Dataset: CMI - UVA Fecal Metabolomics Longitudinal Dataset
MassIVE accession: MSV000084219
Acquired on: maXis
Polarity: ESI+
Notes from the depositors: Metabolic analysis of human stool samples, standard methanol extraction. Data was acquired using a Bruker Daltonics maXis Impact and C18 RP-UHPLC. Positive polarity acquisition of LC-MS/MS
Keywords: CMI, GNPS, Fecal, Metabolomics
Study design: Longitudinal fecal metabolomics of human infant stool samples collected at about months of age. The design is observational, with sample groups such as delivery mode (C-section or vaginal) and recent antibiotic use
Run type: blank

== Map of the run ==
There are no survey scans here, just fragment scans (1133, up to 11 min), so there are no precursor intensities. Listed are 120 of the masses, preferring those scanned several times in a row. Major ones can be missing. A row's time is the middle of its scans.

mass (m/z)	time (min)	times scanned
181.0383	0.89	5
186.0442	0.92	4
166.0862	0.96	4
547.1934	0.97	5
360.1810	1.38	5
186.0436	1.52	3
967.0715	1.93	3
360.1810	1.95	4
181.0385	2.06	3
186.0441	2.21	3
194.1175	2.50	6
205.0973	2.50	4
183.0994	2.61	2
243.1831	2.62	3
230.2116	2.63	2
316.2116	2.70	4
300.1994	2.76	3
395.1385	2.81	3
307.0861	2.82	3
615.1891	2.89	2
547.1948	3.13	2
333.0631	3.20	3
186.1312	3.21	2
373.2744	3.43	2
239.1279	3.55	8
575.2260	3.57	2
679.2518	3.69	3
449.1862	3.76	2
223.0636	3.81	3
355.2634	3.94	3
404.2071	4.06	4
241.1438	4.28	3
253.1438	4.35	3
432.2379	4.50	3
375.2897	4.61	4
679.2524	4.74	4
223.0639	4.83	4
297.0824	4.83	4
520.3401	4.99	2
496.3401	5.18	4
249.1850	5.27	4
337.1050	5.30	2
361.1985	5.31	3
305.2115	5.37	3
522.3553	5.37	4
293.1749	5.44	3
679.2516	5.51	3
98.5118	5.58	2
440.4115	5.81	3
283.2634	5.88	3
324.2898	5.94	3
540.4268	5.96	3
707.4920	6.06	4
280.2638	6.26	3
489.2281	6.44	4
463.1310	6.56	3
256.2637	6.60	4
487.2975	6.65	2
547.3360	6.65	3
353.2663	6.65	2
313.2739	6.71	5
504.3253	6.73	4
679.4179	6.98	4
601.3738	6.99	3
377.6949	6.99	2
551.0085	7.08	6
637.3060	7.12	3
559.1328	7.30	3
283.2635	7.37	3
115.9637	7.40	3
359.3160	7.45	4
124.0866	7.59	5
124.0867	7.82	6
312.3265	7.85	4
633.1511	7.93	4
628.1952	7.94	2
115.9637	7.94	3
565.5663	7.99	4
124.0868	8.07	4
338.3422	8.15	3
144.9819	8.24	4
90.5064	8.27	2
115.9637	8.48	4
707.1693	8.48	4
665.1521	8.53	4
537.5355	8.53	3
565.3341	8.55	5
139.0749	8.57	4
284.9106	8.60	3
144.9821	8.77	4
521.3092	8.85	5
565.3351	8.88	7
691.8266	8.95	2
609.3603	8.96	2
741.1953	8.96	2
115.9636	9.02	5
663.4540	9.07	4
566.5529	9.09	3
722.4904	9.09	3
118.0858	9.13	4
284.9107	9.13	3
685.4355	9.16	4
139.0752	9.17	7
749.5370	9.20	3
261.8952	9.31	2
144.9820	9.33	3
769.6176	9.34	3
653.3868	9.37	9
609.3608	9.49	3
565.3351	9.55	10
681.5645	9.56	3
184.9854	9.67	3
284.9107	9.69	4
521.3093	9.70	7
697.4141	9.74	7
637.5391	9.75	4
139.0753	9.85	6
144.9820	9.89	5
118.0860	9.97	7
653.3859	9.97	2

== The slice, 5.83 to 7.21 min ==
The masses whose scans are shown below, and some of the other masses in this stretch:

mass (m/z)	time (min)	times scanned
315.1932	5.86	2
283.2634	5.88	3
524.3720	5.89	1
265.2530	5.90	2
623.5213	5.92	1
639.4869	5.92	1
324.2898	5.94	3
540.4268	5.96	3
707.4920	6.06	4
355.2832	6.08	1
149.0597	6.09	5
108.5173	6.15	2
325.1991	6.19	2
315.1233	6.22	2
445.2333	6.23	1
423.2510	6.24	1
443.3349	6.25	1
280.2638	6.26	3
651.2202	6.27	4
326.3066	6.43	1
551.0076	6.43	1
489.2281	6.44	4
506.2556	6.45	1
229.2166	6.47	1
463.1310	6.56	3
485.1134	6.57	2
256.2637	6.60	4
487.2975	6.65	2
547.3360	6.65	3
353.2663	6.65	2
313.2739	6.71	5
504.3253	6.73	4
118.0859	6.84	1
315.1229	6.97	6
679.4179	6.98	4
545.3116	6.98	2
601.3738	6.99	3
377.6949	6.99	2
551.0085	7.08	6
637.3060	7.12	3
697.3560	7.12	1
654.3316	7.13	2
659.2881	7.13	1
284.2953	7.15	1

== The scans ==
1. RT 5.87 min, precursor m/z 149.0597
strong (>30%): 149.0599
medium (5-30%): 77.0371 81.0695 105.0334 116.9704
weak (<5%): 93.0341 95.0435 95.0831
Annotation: Tentatively Cinnamic acid, O=C(O)C=Cc1ccccc1 (C9H8O2, [M+H]+). (p = 0.53).
Annotated peaks:
m/z 93.0341 C6H5O+ loss of C3H4O
m/z 105.0334 C7H5O+ loss of C2H4O
m/z 149.0599 C9H9O2+ (precursor)
Ranked candidates for C9H8O2 [M+H]+:
Cinnamic acid, O=C(O)C=Cc1ccccc1 0.53
Vinyl benzoate, C=COC(=O)c1ccccc1 0.07
something else 0.40

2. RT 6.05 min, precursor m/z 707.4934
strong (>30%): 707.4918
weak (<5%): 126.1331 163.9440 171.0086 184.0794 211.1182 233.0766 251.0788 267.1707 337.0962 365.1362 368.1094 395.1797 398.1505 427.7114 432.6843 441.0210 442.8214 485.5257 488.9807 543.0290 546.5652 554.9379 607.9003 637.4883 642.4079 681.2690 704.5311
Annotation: Ion formula probably C35H72NaO12+. This ion alone may not settle the call.

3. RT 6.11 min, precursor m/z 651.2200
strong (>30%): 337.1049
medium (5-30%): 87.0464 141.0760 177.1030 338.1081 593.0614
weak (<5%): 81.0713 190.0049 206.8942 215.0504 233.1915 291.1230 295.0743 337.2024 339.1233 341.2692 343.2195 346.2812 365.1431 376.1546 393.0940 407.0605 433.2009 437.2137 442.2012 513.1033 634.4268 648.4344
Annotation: Ion formula probably C36H36NaO10+. (p = 0.60).
Annotated peaks:
m/z 233.1915 C16H25O+
m/z 291.1230 C16H19O5+
m/z 339.1233 C20H19O5+
m/z 393.0940 C20H18NaO7+

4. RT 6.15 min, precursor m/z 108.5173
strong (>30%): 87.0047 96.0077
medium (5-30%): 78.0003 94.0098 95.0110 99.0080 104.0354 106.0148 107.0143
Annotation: No annotation.

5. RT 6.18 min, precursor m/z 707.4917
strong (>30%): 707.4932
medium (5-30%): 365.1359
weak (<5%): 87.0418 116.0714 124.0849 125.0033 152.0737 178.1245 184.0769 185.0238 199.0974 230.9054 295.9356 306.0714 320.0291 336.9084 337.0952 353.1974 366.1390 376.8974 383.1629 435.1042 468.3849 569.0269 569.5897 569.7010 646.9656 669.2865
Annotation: Ion formula probably C35H72NaO12+. This ion alone may not settle the call.

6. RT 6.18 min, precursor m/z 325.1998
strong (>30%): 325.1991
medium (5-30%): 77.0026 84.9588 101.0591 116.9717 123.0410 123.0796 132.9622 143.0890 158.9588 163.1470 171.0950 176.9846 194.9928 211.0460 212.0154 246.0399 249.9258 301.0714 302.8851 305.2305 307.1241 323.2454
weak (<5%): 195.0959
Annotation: Composition C16H30NaO5+; not identified further. This ion alone may not settle the call.

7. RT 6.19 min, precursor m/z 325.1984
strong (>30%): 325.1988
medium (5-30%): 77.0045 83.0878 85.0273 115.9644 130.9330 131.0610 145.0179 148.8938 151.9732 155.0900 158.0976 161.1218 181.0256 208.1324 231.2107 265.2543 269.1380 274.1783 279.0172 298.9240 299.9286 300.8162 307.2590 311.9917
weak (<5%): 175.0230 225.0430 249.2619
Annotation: Composition C16H30NaO5+; not identified further. This ion alone may not settle the call.

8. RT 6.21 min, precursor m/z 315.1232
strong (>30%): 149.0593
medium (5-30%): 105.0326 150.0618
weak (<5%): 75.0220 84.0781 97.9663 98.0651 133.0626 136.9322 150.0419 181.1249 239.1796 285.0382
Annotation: [M+H]+ of C18H18O5, probably Diethylene glycol dibenzoate, O=C(OCCOCCOC(=O)c1ccccc1)c1ccccc1. A better scan would help confirm this. (p = 0.87).
Annotated peaks:
m/z 105.0326 C7H5O+ benzoyl
m/z 149.0593 C9H9O2+
Ranked candidates for C18H18O5 [M+H]+:
Diethylene glycol dibenzoate, O=C(OCCOCCOC(=O)c1ccccc1)c1ccccc1 0.87
something else 0.13

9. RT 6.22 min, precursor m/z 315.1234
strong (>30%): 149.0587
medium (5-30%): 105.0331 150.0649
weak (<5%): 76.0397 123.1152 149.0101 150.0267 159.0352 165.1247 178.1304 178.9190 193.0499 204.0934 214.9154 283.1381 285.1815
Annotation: [M+H]+ of C18H18O5, probably Diethylene glycol dibenzoate, O=C(OCCOCCOC(=O)c1ccccc1)c1ccccc1. A better scan would help confirm this. (p = 0.87).
Annotated peaks:
m/z 105.0331 C7H5O+ benzoyl
m/z 149.0587 C9H9O2+
Ranked candidates for C18H18O5 [M+H]+:
Diethylene glycol dibenzoate, O=C(OCCOCCOC(=O)c1ccccc1)c1ccccc1 0.87
something else 0.13

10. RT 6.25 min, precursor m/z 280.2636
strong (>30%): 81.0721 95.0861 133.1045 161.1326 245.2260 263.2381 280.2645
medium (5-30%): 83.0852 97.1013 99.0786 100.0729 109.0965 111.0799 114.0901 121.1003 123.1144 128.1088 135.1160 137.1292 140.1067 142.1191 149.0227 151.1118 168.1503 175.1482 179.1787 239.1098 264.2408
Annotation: A weak lead: FA 18:2 amide, C18H33NO, [M+H]+. (p = 0.57).
Annotated peaks:
m/z 83.0852 C6H11+
m/z 95.0861 C7H11+
m/z 97.1013 C7H13+
m/z 111.0799 C7H11O+
m/z 121.1003 C9H13+
m/z 135.1160 C10H15+
m/z 140.1067 C8H14NO+
m/z 151.1118 C10H15O+
m/z 179.1787 C13H23+
m/z 245.2260 C18H29+ loss of H2O + NH3
m/z 263.2381 C18H31O+ loss of NH3
m/z 280.2645 C18H34NO+ (precursor)

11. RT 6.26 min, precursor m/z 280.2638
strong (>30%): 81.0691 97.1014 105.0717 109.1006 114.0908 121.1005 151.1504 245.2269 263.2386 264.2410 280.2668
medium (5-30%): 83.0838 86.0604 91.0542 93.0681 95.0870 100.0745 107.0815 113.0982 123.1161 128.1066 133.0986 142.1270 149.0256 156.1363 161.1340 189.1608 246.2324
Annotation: A weak lead: FA 18:2 amide, C18H33NO, [M+H]+. (p = 0.57).
Annotated peaks:
m/z 81.0691 C6H9+
m/z 86.0604 C4H8NO+
m/z 91.0542 C7H7+
m/z 97.1014 C7H13+
m/z 109.1006 C8H13+
m/z 114.0908 C6H12NO+
m/z 121.1005 C9H13+
m/z 123.1161 C9H15+
m/z 128.1066 C7H14NO+
m/z 245.2269 C18H29+ loss of H2O + NH3
m/z 263.2386 C18H31O+ loss of NH3
m/z 280.2668 C18H34NO+ (precursor)

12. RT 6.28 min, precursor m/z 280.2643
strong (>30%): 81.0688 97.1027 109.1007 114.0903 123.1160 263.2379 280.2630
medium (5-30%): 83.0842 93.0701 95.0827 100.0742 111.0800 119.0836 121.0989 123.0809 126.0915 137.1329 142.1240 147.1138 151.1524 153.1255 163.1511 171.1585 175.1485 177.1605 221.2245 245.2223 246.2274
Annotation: Likely the lipid FA 18:2 amide (C18H33NO, [M+H]+).

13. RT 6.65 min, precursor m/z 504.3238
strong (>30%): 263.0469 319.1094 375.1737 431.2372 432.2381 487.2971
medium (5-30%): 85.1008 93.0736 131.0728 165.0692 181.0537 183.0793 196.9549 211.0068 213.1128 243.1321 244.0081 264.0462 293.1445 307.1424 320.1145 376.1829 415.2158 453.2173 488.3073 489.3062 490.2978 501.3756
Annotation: Ion formula probably C29H47NO4P+. (p = 0.57).
Annotated peaks:
m/z 85.1008 C6H13+
m/z 165.0692 C13H9+
m/z 183.0793 C13H11O+
m/z 263.0469 C13H12O4P+
m/z 319.1094 C17H20O4P+
m/z 375.1737 C21H28O4P+
m/z 431.2372 C25H36O4P+ loss of C4H11N
m/z 487.2971 C29H44O4P+ loss of NH3
m/z 488.3073 C29H45O4P+•
Ranked candidates for C29H43O4P [M+NH4]+:
CC(C)(C)c1cc2c(c(C(C)(C)C)c1)OP(=O)(O)Oc1c(cc(C(C)(C)C)cc1C(C)(C)C)C2 0.47
something else 0.53

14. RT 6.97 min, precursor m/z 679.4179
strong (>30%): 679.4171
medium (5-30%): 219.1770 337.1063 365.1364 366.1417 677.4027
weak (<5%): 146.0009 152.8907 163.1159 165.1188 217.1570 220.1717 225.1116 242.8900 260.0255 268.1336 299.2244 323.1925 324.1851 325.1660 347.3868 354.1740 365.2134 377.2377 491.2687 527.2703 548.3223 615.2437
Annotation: Ion formula probably C39H60NaO8+. This ion alone may not settle the call.

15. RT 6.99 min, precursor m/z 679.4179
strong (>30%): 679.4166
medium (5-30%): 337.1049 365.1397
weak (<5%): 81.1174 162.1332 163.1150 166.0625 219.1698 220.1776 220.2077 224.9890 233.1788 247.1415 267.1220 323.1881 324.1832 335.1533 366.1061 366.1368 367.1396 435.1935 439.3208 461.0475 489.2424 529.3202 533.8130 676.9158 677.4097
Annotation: Ion formula probably C39H60NaO8+. This ion alone may not settle the call. (p = 0.69).
Annotated peaks:
m/z 166.0625 C9H10O3+•
m/z 365.1397 C22H21O5+
m/z 367.1396 C18H23O8+

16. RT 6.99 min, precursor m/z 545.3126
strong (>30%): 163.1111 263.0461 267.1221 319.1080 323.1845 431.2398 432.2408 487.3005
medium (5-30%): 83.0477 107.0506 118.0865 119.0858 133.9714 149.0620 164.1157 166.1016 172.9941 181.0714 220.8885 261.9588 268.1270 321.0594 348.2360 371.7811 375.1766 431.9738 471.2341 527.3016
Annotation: Mass differences fit H2O to 527.3016. Small ions: 119.0858 C9H11+, 118.0865 C5H12NO2+.

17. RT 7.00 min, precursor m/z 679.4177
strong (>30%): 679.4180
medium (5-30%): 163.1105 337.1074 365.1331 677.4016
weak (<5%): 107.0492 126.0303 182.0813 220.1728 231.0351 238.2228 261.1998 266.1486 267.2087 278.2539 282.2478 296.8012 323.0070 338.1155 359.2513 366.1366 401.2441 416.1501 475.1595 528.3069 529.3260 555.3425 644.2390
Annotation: Ion formula probably C39H60NaO8+. This ion alone may not settle the call.

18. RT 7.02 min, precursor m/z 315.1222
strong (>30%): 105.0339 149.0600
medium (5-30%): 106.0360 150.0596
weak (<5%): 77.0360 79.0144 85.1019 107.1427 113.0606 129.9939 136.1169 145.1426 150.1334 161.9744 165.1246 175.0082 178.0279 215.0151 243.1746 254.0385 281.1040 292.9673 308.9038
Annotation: [M+H]+ of C18H18O5, probably Diethylene glycol dibenzoate, O=C(OCCOCCOC(=O)c1ccccc1)c1ccccc1. A better scan would help confirm this. (p = 0.81).
Annotated peaks:
m/z 105.0339 C7H5O+ benzoyl
m/z 113.0606 C6H9O2+
m/z 149.0600 C9H9O2+
Ranked candidates for C18H18O5 [M+H]+:
Diethylene glycol dibenzoate, O=C(OCCOCCOC(=O)c1ccccc1)c1ccccc1 0.81
something else 0.19

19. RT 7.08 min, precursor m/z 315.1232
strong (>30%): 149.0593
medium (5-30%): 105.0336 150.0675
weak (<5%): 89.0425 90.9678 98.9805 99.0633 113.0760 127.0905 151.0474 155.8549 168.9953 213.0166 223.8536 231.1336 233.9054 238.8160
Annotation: [M+H]+ of C18H18O5, probably Diethylene glycol dibenzoate, O=C(OCCOCCOC(=O)c1ccccc1)c1ccccc1. A better scan would help confirm this. (p = 0.86).
Annotated peaks:
m/z 105.0336 C7H5O+ benzoyl
m/z 149.0593 C9H9O2+
m/z 150.0675 C9H10O2+•
Ranked candidates for C18H18O5 [M+H]+:
Diethylene glycol dibenzoate, O=C(OCCOCCOC(=O)c1ccccc1)c1ccccc1 0.86
something else 0.14

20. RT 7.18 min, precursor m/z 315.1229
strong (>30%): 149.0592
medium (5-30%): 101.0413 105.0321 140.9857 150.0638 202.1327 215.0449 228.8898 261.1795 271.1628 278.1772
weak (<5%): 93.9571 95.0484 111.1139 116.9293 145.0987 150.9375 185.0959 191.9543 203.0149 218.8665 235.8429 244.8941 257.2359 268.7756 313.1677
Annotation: Tentatively Diethylene glycol dibenzoate, O=C(OCCOCCOC(=O)c1ccccc1)c1ccccc1 (C18H18O5, [M+H]+). A better scan would help confirm this. (p = 0.56).
Annotated peaks:
m/z 95.0484 C6H7O+
m/z 149.0592 C9H9O2+
Ranked candidates for C18H18O5 [M+H]+:
Diethylene glycol dibenzoate, O=C(OCCOCCOC(=O)c1ccccc1)c1ccccc1 0.56
something else 0.44

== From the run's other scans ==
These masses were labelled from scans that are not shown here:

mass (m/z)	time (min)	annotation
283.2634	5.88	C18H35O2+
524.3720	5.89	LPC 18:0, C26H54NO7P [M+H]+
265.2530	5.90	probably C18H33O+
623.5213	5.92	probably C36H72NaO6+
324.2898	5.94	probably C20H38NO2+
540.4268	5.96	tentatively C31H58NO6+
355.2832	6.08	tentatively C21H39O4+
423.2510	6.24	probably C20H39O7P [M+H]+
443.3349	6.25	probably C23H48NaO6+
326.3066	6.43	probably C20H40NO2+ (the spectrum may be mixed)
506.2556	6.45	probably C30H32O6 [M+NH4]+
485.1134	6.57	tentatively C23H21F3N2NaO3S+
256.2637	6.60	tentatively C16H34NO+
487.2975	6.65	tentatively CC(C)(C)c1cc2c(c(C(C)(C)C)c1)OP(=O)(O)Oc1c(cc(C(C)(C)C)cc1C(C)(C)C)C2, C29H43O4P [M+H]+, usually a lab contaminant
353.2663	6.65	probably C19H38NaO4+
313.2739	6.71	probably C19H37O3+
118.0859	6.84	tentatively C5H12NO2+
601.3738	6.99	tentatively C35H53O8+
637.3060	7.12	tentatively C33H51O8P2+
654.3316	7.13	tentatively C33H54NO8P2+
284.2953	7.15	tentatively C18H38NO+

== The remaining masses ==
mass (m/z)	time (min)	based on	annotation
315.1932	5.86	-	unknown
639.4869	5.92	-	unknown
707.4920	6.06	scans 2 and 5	tentatively C35H72NaO12+
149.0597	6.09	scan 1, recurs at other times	tentatively Cinnamic acid, C9H8O2 [M+H]+ (perhaps background, or a peak's tail)
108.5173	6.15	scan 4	unknown
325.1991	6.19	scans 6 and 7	probably C16H30NaO5+
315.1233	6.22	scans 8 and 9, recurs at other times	likely Diethylene glycol dibenzoate, C18H18O5 [M+H]+, usually a lab contaminant (perhaps background, or a peak's tail)
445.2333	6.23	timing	probably [M+Na]+ of the molecule that gives 423.2510 (C20H39O7P)
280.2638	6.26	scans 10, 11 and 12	likely FA 18:2 amide, C18H33NO [M+H]+
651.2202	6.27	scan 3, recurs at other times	tentatively C36H36NaO10+ (perhaps background, or a peak's tail)
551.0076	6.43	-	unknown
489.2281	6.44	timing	probably [M+H]+ of the molecule that gives 506.2556 (C30H32O6)
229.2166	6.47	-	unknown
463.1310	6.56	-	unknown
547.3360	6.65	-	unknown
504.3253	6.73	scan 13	tentatively C29H47NO4P+
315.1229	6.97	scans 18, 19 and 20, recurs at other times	likely Diethylene glycol dibenzoate, C18H18O5 [M+H]+, usually a lab contaminant (perhaps background, or a peak's tail)
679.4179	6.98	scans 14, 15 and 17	tentatively C39H60NaO8+
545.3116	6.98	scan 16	unknown
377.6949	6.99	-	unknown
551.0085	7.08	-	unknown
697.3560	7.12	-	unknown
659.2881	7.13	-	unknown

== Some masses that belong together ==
- At 6.24 min, 2 masses probably come from one molecule, C20H39O7P: 423.2510 [M+H]+ and 445.2333 [M+Na]+.
- At 6.45 min, 2 masses probably come from one molecule, C30H32O6: 506.2556 [M+NH4]+ and 489.2281 [M+H]+.